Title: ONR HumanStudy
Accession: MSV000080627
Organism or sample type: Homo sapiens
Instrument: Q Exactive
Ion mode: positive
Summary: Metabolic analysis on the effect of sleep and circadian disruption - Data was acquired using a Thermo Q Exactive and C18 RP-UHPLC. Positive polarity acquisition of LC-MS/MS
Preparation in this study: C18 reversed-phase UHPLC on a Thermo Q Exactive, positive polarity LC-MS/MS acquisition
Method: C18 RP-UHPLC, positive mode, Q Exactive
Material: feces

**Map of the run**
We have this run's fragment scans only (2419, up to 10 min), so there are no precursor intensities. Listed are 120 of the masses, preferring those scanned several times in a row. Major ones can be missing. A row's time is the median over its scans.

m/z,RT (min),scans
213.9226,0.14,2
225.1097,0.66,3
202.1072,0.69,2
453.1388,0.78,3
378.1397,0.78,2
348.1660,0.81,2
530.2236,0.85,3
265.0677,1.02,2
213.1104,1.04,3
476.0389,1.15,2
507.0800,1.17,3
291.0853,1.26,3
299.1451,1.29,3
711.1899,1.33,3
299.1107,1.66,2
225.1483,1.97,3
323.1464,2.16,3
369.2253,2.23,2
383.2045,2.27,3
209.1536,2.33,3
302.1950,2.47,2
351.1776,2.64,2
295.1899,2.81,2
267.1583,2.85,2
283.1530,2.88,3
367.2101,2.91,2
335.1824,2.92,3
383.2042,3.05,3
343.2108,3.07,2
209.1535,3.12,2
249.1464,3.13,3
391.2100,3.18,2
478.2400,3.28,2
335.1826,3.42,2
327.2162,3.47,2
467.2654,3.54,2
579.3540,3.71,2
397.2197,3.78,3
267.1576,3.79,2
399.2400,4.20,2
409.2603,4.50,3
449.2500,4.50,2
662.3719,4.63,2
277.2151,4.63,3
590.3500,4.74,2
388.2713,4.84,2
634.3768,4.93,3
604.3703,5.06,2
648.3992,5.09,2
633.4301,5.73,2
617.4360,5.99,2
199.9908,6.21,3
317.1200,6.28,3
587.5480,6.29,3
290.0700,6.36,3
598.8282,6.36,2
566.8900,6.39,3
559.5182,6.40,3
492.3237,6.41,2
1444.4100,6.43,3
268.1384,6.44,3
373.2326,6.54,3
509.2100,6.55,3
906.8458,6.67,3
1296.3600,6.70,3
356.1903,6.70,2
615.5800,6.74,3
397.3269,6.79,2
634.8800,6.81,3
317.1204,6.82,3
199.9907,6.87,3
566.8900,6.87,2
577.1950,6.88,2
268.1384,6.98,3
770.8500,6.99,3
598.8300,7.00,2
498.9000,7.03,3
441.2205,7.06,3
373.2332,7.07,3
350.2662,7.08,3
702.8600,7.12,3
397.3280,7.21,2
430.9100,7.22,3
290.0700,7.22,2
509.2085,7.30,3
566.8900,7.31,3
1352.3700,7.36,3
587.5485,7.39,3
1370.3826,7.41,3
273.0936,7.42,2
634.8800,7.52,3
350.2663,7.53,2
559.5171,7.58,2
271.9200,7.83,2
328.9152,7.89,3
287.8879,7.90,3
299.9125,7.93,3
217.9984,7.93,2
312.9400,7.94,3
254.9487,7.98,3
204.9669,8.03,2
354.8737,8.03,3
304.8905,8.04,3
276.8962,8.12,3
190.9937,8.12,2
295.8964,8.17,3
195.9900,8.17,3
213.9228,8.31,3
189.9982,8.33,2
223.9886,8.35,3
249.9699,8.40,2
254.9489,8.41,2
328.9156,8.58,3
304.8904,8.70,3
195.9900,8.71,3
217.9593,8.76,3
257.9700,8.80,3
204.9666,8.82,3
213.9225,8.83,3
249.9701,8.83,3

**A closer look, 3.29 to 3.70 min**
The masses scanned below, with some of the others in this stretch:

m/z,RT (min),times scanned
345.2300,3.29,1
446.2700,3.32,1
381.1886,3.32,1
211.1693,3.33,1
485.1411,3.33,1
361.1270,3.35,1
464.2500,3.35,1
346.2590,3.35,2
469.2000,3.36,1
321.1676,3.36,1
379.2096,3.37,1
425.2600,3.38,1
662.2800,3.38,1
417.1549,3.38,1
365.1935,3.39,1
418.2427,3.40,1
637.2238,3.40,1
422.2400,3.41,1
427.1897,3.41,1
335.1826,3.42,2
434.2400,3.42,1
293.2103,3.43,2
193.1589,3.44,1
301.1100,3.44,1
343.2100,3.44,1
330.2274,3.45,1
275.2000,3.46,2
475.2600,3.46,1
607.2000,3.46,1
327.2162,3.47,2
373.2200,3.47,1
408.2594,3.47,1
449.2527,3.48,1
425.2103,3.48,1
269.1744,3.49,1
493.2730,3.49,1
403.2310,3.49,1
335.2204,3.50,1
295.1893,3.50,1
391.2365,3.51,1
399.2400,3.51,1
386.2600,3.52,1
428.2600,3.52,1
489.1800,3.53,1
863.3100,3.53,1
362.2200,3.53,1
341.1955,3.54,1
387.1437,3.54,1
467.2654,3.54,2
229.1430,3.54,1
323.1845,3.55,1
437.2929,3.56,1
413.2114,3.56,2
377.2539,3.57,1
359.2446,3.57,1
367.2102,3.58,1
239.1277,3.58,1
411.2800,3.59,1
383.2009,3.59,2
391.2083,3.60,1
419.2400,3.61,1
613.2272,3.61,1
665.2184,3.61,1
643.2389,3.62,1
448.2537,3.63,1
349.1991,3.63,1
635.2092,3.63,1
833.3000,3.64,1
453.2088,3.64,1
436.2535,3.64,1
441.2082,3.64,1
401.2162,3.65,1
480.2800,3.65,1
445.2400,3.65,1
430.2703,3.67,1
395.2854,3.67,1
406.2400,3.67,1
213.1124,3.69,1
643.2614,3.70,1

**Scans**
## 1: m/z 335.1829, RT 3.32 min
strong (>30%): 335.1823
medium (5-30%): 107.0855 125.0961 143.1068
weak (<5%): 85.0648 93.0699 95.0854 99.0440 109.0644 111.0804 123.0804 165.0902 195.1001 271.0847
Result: Ion C17H28NaO5+, likely [M+Na]+ of C17H28O5; structure open. This scan alone may not settle the call.
Peaks: m/z 335.1823 C17H28NaO5+ precursor; m/z 165.0902 C10H13O2+; m/z 143.1068 C8H15O2+; m/z 111.0804 C7H11O+; m/z 109.0644 C7H9O+; m/z 107.0855 C8H11+; m/z 99.0440 C5H7O2+; m/z 95.0854 C7H11+; m/z 93.0699 C7H9+; m/z 85.0648 C5H9O+

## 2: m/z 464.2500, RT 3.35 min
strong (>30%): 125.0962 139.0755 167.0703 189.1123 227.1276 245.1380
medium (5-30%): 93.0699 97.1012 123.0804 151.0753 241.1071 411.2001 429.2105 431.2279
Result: Best ion formula, uncertain: C21H38NO10+. This ion alone may not settle the call.
Peaks: m/z 429.2105 C21H33O9+ loss of H2O + NH3; m/z 411.2001 C21H31O8+ loss of 2 H2O + NH3; m/z 245.1380 C12H21O5+; m/z 241.1071 C12H17O5+; m/z 227.1276 C12H19O4+; m/z 189.1123 C9H17O4+; m/z 167.0703 C9H11O3+; m/z 151.0753 C9H11O2+; m/z 139.0755 C8H11O2+; m/z 97.1012 C7H13+; m/z 93.0699 C7H9+

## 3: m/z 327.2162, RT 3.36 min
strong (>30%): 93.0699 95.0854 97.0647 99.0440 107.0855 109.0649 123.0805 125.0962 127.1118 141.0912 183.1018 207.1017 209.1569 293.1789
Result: Ion C18H31O5+, likely [M+H]+ of C18H30O5; structure open.
Peaks: m/z 183.1018 C10H15O3+; m/z 141.0912 C8H13O2+; m/z 127.1118 C8H15O+; m/z 109.0649 C7H9O+; m/z 107.0855 C8H11+; m/z 99.0440 C5H7O2+; m/z 97.0647 C6H9O+; m/z 95.0854 C7H11+; m/z 93.0699 C7H9+

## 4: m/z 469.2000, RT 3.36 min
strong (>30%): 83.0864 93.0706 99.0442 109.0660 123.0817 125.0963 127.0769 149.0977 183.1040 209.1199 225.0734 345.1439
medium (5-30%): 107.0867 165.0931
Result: Low-mass fragments fit 107.0867 C8H11+, 93.0706 C7H9+, 83.0864 C6H11+. No formula scored well. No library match.

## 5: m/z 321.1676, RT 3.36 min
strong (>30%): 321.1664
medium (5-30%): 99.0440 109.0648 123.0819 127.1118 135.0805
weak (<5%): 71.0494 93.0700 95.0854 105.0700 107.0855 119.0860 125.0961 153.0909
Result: Ion C16H26NaO5+, likely [M+Na]+ of C16H26O5; structure open. This scan alone may not settle the call.
Peaks: m/z 321.1664 C16H26NaO5+ precursor; m/z 153.0909 C9H13O2+; m/z 135.0805 C9H11O+; m/z 127.1118 C8H15O+; m/z 119.0860 C9H11+; m/z 109.0648 C7H9O+; m/z 107.0855 C8H11+; m/z 105.0700 C8H9+; m/z 99.0440 C5H7O2+; m/z 95.0854 C7H11+; m/z 93.0700 C7H9+; m/z 71.0494 C4H7O+

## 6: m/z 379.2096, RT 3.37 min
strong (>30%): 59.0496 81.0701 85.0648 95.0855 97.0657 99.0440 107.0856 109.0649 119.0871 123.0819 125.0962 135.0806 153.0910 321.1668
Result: Low-mass fragments fit 107.0856 C8H11+, 97.0657 C6H9O+, 95.0855 C7H11+, 81.0701 C6H9+, 59.0496 C3H7O+. No formula scored well. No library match.

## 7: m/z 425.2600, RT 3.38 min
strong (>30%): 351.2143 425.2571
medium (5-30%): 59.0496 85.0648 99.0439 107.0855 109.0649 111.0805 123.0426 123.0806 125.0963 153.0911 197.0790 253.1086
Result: Low-mass fragments fit 107.0855 C8H11+, 59.0496 C3H7O+. No formula scored well. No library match.

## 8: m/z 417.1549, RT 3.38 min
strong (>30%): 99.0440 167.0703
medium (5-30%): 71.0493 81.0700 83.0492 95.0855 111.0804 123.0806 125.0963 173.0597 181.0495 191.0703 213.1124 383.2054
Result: Ion C22H25O8+, likely [M+H]+ of C22H24O8; structure open. This scan alone may not settle the call.
Chance of each structure: COc1cc(C2OCC3C(c4cc(OC)c5c(c4)OCO5)OCC23)cc(OC)c1O as [M+H]+ (0.06); COc1cc(C2OCC3C(c4cc(OC)c(O)c(OC)c4)OCC23)cc(C=O)c1O as [M+H]+ (0.03); Ciwujiatone, COc1cc(C(=O)C2COC(c3cc(OC)c(O)c(OC)c3)C2CO)cc(OC)c1O as [M+H-H2O]+ (0.03); 1-Acetoxypinoresinol, COc1cc(C2OCC3(OC(C)=O)C(c4ccc(O)c(OC)c4)OCC23)ccc1O as [M+H]+ (0.03); other (0.85)
Peaks: m/z 213.1124 C11H17O4+; m/z 191.0703 C11H11O3+; m/z 181.0495 C9H9O4+; m/z 173.0597 C11H9O2+; m/z 167.0703 C9H11O3+; m/z 111.0804 C7H11O+; m/z 99.0440 C5H7O2+; m/z 95.0855 C7H11+; m/z 83.0492 C5H7O+; m/z 81.0700 C6H9+; m/z 71.0493 C4H7O+

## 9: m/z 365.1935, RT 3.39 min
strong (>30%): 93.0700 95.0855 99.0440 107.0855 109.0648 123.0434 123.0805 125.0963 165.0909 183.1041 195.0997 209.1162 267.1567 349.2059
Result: Low-mass fragments fit 107.0855 C8H11+, 95.0855 C7H11+, 93.0700 C7H9+. No formula scored well. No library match.

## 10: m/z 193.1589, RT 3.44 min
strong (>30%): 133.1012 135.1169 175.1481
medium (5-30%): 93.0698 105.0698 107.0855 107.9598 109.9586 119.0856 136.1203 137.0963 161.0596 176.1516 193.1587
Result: Ion C13H21O+, likely [M+H]+ of C13H20O; structure open.
Chance of each structure for C13H20O [M+H]+: Ionone, CC(=O)C=CC1C(C)=CCCC1(C)C (0.10); 1-(3-methyl-6-prop-1-en-2-ylcyclohex-2-en-1-yl)propan-2-one, C=C(C)C1CCC(C)=CC1CC(C)=O (0.05); pseudoionone, CC(=O)C=CC=C(C)CCC=C(C)C (0.04); other (0.81)
Peaks: m/z 193.1587 C13H21O+ precursor; m/z 175.1481 C13H19+ loss of H2O; m/z 137.0963 C9H13O+ loss of C4H8; m/z 135.1169 C10H15+ loss of C3H6O; m/z 133.1012 C10H13+ loss of C3H8O; m/z 119.0856 C9H11+ loss of C4H10O; m/z 107.0855 C8H11+ loss of C5H10O; m/z 105.0698 C8H9+ loss of C5H12O; m/z 93.0698 C7H9+

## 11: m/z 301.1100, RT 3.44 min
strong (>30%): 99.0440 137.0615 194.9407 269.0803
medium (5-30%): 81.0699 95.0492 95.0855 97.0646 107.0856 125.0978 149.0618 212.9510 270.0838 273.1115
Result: Low-mass fragments fit 107.0856 C8H11+, 95.0855 C7H11+, 81.0699 C6H9+. No formula scored well. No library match.

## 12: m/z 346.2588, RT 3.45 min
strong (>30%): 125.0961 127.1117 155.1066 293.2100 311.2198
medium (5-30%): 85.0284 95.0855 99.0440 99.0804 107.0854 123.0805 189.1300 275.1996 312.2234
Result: Ion C18H36NO5+, likely [M+NH4]+ of C18H32O5; structure open.
Peaks: m/z 311.2198 C18H31O4+ loss of H2O + NH3; m/z 293.2100 C18H29O3+ loss of 2 H2O + NH3; m/z 275.1996 C18H27O2+; m/z 155.1066 C9H15O2+; m/z 127.1117 C8H15O+; m/z 107.0854 C8H11+; m/z 99.0804 C6H11O+; m/z 99.0440 C5H7O2+; m/z 95.0855 C7H11+; m/z 85.0284 C4H5O2+

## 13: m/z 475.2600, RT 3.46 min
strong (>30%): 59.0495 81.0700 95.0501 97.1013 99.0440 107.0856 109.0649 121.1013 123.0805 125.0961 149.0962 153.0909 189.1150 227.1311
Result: Low-mass fragments fit 107.0856 C8H11+, 97.1013 C7H13+, 95.0501 C6H7O+, 81.0700 C6H9+, 59.0495 C3H7O+. Ranked ion formulas (unconfirmed): C29H35N2O4+ 0.10. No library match.

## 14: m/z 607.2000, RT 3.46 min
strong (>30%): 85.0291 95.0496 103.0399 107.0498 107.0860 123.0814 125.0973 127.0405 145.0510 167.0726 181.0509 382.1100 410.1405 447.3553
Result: Low-mass fragments fit 107.0860 C8H11+, 107.0498 C7H7O+, 95.0496 C6H7O+, 85.0291 C4H5O2+. No formula scored well. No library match.

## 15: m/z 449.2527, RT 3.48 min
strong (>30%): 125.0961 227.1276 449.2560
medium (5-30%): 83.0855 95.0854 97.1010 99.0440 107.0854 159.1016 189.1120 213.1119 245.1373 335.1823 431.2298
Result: Low-mass fragments fit 107.0854 C8H11+, 97.1010 C7H13+, 95.0854 C7H11+, 83.0855 C6H11+. Ranked ion formulas (unconfirmed): C25H37O7+ 0.34. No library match.

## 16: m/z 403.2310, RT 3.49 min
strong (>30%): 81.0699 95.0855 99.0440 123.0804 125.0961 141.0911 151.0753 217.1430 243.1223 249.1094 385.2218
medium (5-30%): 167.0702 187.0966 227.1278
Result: Precursor loses H2O to 385.2218. Low-mass fragments fit 95.0855 C7H11+, 81.0699 C6H9+. No formula scored well. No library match.

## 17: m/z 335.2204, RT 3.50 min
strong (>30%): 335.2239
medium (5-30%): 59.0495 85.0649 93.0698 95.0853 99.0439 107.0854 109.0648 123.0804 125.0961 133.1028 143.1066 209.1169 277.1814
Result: Low-mass fragments fit 107.0854 C8H11+, 95.0853 C7H11+, 93.0698 C7H9+, 59.0495 C3H7O+. Ranked ion formulas (unconfirmed): C20H31O4+ 0.21. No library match.

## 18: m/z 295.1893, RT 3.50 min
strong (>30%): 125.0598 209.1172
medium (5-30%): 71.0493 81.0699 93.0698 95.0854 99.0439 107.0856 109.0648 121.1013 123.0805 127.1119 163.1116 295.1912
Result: Ion formula C17H27O4+; adduct and structure open.
Peaks: m/z 295.1912 C17H27O4+ precursor; m/z 209.1172 C12H17O3+ loss of C5H10O; m/z 163.1116 C11H15O+; m/z 127.1119 C8H15O+; m/z 125.0598 C7H9O2+; m/z 109.0648 C7H9O+; m/z 107.0856 C8H11+; m/z 99.0439 C5H7O2+; m/z 95.0854 C7H11+; m/z 93.0698 C7H9+; m/z 81.0699 C6H9+; m/z 71.0493 C4H7O+

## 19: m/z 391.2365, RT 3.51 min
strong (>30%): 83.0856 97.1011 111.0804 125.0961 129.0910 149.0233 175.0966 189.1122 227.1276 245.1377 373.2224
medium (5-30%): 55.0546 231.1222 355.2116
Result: Best ion formula, uncertain: C19H35O8+.
Peaks: m/z 373.2224 C19H33O7+ loss of H2O; m/z 355.2116 C19H31O6+ loss of 2 H2O; m/z 245.1377 C12H21O5+; m/z 231.1222 C11H19O5+; m/z 227.1276 C12H19O4+; m/z 189.1122 C9H17O4+; m/z 175.0966 C8H15O4+; m/z 149.0233 C8H5O3+; m/z 129.0910 C7H13O2+; m/z 111.0804 C7H11O+; m/z 97.1011 C7H13+; m/z 83.0856 C6H11+; m/z 55.0546 C4H7+

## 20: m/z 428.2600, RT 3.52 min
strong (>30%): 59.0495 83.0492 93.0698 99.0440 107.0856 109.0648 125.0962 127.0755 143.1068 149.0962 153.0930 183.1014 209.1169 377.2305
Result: Low-mass fragments fit 107.0856 C8H11+, 93.0698 C7H9+, 59.0495 C3H7O+. No formula scored well. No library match.

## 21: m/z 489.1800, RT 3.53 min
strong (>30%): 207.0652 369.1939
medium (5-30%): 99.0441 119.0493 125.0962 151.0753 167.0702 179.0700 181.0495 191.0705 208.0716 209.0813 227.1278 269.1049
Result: No formula scored well. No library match.

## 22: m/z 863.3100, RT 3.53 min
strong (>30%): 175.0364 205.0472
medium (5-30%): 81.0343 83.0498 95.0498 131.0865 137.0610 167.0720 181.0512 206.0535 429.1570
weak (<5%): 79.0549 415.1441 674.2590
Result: Best ion formula, uncertain: C43H52NaO17+.
Peaks: m/z 205.0472 C9H10NaO4+; m/z 175.0364 C8H8NaO3+; m/z 131.0865 C10H11+; m/z 95.0498 C6H7O+; m/z 83.0498 C5H7O+; m/z 81.0343 C5H5O+; m/z 79.0549 C6H7+

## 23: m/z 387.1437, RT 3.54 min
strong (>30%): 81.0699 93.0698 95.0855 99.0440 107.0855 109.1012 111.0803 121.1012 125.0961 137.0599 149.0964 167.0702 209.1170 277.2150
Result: Best ion formula, uncertain: C21H23O7+. This scan alone may not settle the call.
Peaks: m/z 209.1170 C12H17O3+; m/z 167.0702 C9H11O3+; m/z 149.0964 C10H13O+; m/z 137.0599 C8H9O2+; m/z 111.0803 C7H11O+; m/z 109.1012 C8H13+; m/z 107.0855 C8H11+; m/z 99.0440 C5H7O2+; m/z 95.0855 C7H11+; m/z 93.0698 C7H9+; m/z 81.0699 C6H9+

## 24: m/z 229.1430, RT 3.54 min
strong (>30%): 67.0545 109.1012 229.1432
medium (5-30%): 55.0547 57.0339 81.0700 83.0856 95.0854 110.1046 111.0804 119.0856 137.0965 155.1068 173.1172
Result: Ion formula C12H21O4+; adduct and structure open.
Peaks: m/z 229.1432 C12H21O4+ precursor; m/z 173.1172 C9H17O3+ loss of C3H4O; m/z 155.1068 C9H15O2+ loss of C3H6O2; m/z 137.0965 C9H13O+ loss of C3H8O3; m/z 119.0856 C9H11+; m/z 111.0804 C7H11O+; m/z 109.1012 C8H13+; m/z 95.0854 C7H11+; m/z 83.0856 C6H11+; m/z 81.0700 C6H9+; m/z 67.0545 C5H7+; m/z 57.0339 C3H5O+; m/z 55.0547 C4H7+

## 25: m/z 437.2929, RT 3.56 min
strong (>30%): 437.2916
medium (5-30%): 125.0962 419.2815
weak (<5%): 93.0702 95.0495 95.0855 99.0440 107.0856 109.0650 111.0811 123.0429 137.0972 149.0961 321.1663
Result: Precursor loses H2O to 419.2815. Ranked ion formulas (unconfirmed): C25H41O6+ 0.59; C22H45O6S+ 0.26. If C25H41O6+: assigned ions: 419.2815 C25H39O5+, 149.0961 C10H13O+, 137.0972 C9H13O+, 123.0429 C7H7O2+, 111.0811 C7H11O+, 109.0650 C7H9O+, 107.0856 C8H11+, 99.0440 C5H7O2+, 95.0855 C7H11+, 95.0495 C6H7O+, 93.0702 C7H9+. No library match.

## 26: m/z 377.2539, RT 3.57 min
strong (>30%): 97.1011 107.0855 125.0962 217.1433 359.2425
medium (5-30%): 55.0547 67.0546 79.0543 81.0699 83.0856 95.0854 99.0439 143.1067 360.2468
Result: Best ion formula, uncertain: C19H37O7+.
Peaks: m/z 359.2425 C19H35O6+ loss of H2O; m/z 217.1433 C11H21O4+; m/z 143.1067 C8H15O2+; m/z 107.0855 C8H11+; m/z 99.0439 C5H7O2+; m/z 97.1011 C7H13+; m/z 95.0854 C7H11+; m/z 83.0856 C6H11+; m/z 81.0699 C6H9+; m/z 79.0543 C6H7+; m/z 67.0546 C5H7+; m/z 55.0547 C4H7+

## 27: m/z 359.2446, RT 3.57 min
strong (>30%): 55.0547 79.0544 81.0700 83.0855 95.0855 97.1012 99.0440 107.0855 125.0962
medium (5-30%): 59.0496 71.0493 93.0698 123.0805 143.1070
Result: Best ion formula, uncertain: C19H35O6+. This ion alone may not settle the call.
Peaks: m/z 143.1070 C8H15O2+; m/z 107.0855 C8H11+; m/z 99.0440 C5H7O2+; m/z 97.1012 C7H13+; m/z 95.0855 C7H11+; m/z 93.0698 C7H9+; m/z 83.0855 C6H11+; m/z 81.0700 C6H9+; m/z 79.0544 C6H7+; m/z 71.0493 C4H7O+; m/z 59.0496 C3H7O+; m/z 55.0547 C4H7+

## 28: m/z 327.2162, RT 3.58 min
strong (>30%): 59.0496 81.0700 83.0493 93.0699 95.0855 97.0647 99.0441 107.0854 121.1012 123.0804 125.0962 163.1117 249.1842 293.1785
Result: Ion formula C18H31O5+; adduct and structure open.
Peaks: m/z 249.1842 C16H25O2+ loss of C2H6O3; m/z 163.1117 C11H15O+; m/z 107.0854 C8H11+; m/z 99.0441 C5H7O2+; m/z 97.0647 C6H9O+; m/z 95.0855 C7H11+; m/z 93.0699 C7H9+; m/z 83.0493 C5H7O+; m/z 81.0700 C6H9+; m/z 59.0496 C3H7O+

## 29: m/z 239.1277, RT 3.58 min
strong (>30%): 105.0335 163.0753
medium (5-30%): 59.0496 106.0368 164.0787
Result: Ion C13H19O4+, likely [M+H]+ of C13H18O4; structure open.
Peaks: m/z 163.0753 C10H11O2+ loss of C3H8O2; m/z 105.0335 C7H5O+; m/z 59.0496 C3H7O+

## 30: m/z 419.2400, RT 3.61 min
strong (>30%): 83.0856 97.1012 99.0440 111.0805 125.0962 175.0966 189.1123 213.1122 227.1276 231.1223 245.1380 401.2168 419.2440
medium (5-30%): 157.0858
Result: Low-mass fragments fit 97.1012 C7H13+, 83.0856 C6H11+. Ranked ion formulas (unconfirmed): C24H35O6+ 0.13; C19H35N2O8+ 0.08. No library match.

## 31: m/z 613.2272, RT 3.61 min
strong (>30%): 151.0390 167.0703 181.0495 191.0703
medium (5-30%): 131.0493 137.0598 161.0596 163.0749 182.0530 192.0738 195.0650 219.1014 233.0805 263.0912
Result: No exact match. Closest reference: HDPP-syringaresinol, COc1cc(C(=O)C(CO)Oc2c(OC)cc(C3OCC4C(c5cc(OC)c(O)c(OC)c5)OCC34)cc2OC)cc(OC)c1O ([M+H]+ 643.2385), shifted by -30.0106 (-CH2O). Likely C32H36O12, observed as [M+H]+. The scaffold is a hypothesis.
Peaks: m/z 263.0912 C14H15O5+; m/z 233.0805 C13H13O4+; m/z 219.1014 C13H15O3+; m/z 195.0650 C10H11O4+; m/z 191.0703 C11H11O3+; m/z 181.0495 C9H9O4+; m/z 167.0703 C9H11O3+; m/z 163.0749 C10H11O2+; m/z 161.0596 C10H9O2+; m/z 151.0390 C8H7O3+; m/z 137.0598 C8H9O2+; m/z 131.0493 C9H7O+

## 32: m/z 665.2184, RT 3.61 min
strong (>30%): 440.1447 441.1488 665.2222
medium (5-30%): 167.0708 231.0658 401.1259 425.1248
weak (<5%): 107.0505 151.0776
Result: Ion C33H38NaO13+, likely [M+Na]+ of C33H38O13; structure open.
Chance of each structure for C33H38O13 [M+Na]+: HDPP-syringaresinol, COc1cc(C(=O)C(CO)Oc2c(OC)cc(C3OCC4C(c5cc(OC)c(O)c(OC)c5)OCC34)cc2OC)cc(OC)c1O (in silico) (0.23); other (0.77)
Peaks: m/z 665.2222 C33H38NaO13+ precursor; m/z 231.0658 C13H11O4+; m/z 167.0708 C9H11O3+

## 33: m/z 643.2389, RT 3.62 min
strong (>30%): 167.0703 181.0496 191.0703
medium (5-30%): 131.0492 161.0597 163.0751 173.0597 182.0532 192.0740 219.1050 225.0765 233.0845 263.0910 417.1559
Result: Appears at about the same time as scan 32, and together they fit one molecule, C33H38O13, as [M+Na]+ there and [M+H]+ here. The ion is then C33H39O13+.
Peaks: m/z 417.1559 C22H25O8+; m/z 263.0910 C14H15O5+; m/z 225.0765 C11H13O5+; m/z 191.0703 C11H11O3+; m/z 181.0496 C9H9O4+; m/z 173.0597 C11H9O2+; m/z 167.0703 C9H11O3+; m/z 163.0751 C10H11O2+; m/z 161.0597 C10H9O2+; m/z 131.0492 C9H7O+

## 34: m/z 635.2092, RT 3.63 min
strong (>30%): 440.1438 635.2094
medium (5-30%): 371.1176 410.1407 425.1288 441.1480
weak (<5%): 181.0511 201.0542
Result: Appears at about the same time as scan 31, and together they fit one molecule, C32H36O12, as [M+H]+ there and [M+Na]+ here. The ion is then C32H36NaO12+.
Chance of each structure for C32H36O12 [M+Na]+: COc1cc(C(=O)C(CO)Oc2c(OC)cc(C3OCC4C(c5cc(OC)c(O)c(OC)c5)OCC34)cc2OC)ccc1O (in silico) (0.16); other (0.84)
Peaks: m/z 635.2094 C32H36NaO12+ precursor; m/z 201.0542 C12H9O3+

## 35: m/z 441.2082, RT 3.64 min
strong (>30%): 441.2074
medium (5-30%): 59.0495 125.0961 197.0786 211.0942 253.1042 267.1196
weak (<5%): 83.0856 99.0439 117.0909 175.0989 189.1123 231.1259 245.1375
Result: Ion C20H34NaO9+, likely [M+Na]+ of C20H34O9; structure open.
Peaks: m/z 441.2074 C20H34NaO9+ precursor; m/z 267.1196 C12H20NaO5+; m/z 253.1042 C11H18NaO5+; m/z 211.0942 C9H16NaO4+; m/z 197.0786 C8H14NaO4+; m/z 189.1123 C9H17O4+; m/z 117.0909 C6H13O2+; m/z 99.0439 C5H7O2+; m/z 83.0856 C6H11+; m/z 59.0495 C3H7O+

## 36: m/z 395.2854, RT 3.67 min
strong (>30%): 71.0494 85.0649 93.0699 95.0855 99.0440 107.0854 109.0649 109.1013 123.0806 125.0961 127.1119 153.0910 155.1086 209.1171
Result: Low-mass fragments fit 109.1013 C8H13+, 107.0854 C8H11+, 95.0855 C7H11+, 93.0699 C7H9+. No formula scored well. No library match.

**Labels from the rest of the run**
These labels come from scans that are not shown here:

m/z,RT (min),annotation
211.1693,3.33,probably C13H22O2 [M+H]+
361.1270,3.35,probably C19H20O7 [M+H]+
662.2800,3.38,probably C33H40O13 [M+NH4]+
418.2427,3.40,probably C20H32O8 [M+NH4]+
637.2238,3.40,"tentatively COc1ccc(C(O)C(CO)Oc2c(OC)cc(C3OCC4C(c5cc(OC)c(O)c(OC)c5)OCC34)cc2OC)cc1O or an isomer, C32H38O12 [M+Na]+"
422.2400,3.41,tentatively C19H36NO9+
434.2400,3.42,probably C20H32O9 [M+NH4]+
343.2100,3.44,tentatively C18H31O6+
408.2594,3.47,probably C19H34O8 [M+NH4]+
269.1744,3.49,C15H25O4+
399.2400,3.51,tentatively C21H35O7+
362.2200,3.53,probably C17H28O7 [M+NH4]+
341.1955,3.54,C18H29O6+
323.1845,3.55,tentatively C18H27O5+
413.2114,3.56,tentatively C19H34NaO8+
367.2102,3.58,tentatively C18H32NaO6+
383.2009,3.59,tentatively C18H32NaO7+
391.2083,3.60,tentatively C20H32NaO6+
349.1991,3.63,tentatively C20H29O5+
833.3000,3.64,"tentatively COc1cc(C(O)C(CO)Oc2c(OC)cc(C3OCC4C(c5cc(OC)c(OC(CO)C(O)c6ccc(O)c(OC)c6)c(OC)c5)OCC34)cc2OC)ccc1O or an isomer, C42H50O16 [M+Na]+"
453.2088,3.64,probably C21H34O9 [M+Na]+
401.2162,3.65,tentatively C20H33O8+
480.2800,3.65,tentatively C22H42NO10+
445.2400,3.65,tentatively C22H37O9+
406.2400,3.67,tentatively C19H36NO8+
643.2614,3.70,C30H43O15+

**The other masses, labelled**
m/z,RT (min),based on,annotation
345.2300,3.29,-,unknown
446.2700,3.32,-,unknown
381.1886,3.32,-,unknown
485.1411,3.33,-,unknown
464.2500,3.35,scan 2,tentatively C21H38NO10+
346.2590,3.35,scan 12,probably C18H32O5 [M+NH4]+
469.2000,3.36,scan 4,unknown
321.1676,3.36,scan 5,probably C16H26O5 [M+Na]+
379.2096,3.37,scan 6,unknown
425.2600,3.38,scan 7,unknown
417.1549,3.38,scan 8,probably C22H24O8 [M+H]+
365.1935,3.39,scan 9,unknown
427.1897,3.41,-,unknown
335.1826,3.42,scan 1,probably C17H28O5 [M+Na]+
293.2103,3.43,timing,probably [M+H-2H2O]+ of the molecule that gives 346.2590 (C18H32O5)
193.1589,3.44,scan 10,probably C13H20O [M+H]+
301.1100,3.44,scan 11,unknown
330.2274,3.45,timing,probably [M+NH4]+ of the molecule that gives 335.1826 (C17H28O5)
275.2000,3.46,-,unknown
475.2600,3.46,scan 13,unknown
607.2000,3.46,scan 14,unknown
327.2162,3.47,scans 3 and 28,probably C18H30O5 [M+H]+
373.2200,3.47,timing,probably [M+H-H2O]+ of the molecule that gives 408.2594 (C19H34O8)
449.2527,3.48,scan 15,unknown
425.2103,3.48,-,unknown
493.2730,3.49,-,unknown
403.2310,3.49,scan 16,unknown
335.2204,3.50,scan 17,unknown
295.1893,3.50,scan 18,C17H27O4+
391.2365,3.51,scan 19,tentatively C19H35O8+
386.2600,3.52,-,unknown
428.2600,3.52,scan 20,unknown
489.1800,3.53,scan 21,unknown
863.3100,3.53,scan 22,tentatively C43H52NaO17+
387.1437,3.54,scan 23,tentatively C21H23O7+
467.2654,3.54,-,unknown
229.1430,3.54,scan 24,C12H21O4+
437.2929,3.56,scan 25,unknown
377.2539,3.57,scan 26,tentatively C19H37O7+
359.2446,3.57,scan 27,tentatively C19H35O6+
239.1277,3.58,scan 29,probably C13H18O4 [M+H]+
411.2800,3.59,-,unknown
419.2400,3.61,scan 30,unknown
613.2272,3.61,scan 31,probably C32H36O12 [M+H]+
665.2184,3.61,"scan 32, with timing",probably [M+Na]+ of the molecule that gives 643.2389 (C33H38O13)
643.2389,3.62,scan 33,probably C33H38O13 [M+H]+
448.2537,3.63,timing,probably [M+NH4]+ of the molecule that gives 453.2088 (C21H34O9)
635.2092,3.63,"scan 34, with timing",probably [M+Na]+ of the molecule that gives 613.2272 (C32H36O12)
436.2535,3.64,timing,probably [M+NH4]+ of the molecule that gives 441.2082 (C20H34O9)
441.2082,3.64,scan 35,probably C20H34O9 [M+Na]+
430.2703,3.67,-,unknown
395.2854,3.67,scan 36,unknown
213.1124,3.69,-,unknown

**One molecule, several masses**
- At 3.35 min, 2 masses probably come from one molecule, C18H32O5: 346.2590 [M+NH4]+ and 293.2103 [M+H-2H2O]+.
- At 3.42 min, 2 masses probably come from one molecule, C17H28O5: 335.1826 [M+Na]+ and 330.2274 [M+NH4]+.
- At 3.47 min, 2 masses probably come from one molecule, C19H34O8: 408.2594 [M+NH4]+ and 373.2200 [M+H-H2O]+.
- At 3.61 min, 2 masses probably come from one molecule, C32H36O12: 613.2272 [M+H]+ and 635.2092 [M+Na]+.
- At 3.62 min, 2 masses probably come from one molecule, C33H38O13: 643.2389 [M+H]+ and 665.2184 [M+Na]+.
- At 3.64 min, 2 masses probably come from one molecule, C21H34O9: 453.2088 [M+Na]+ and 448.2537 [M+NH4]+.
- At 3.64 min, 2 masses probably come from one molecule, C20H34O9: 441.2082 [M+Na]+ and 436.2535 [M+NH4]+.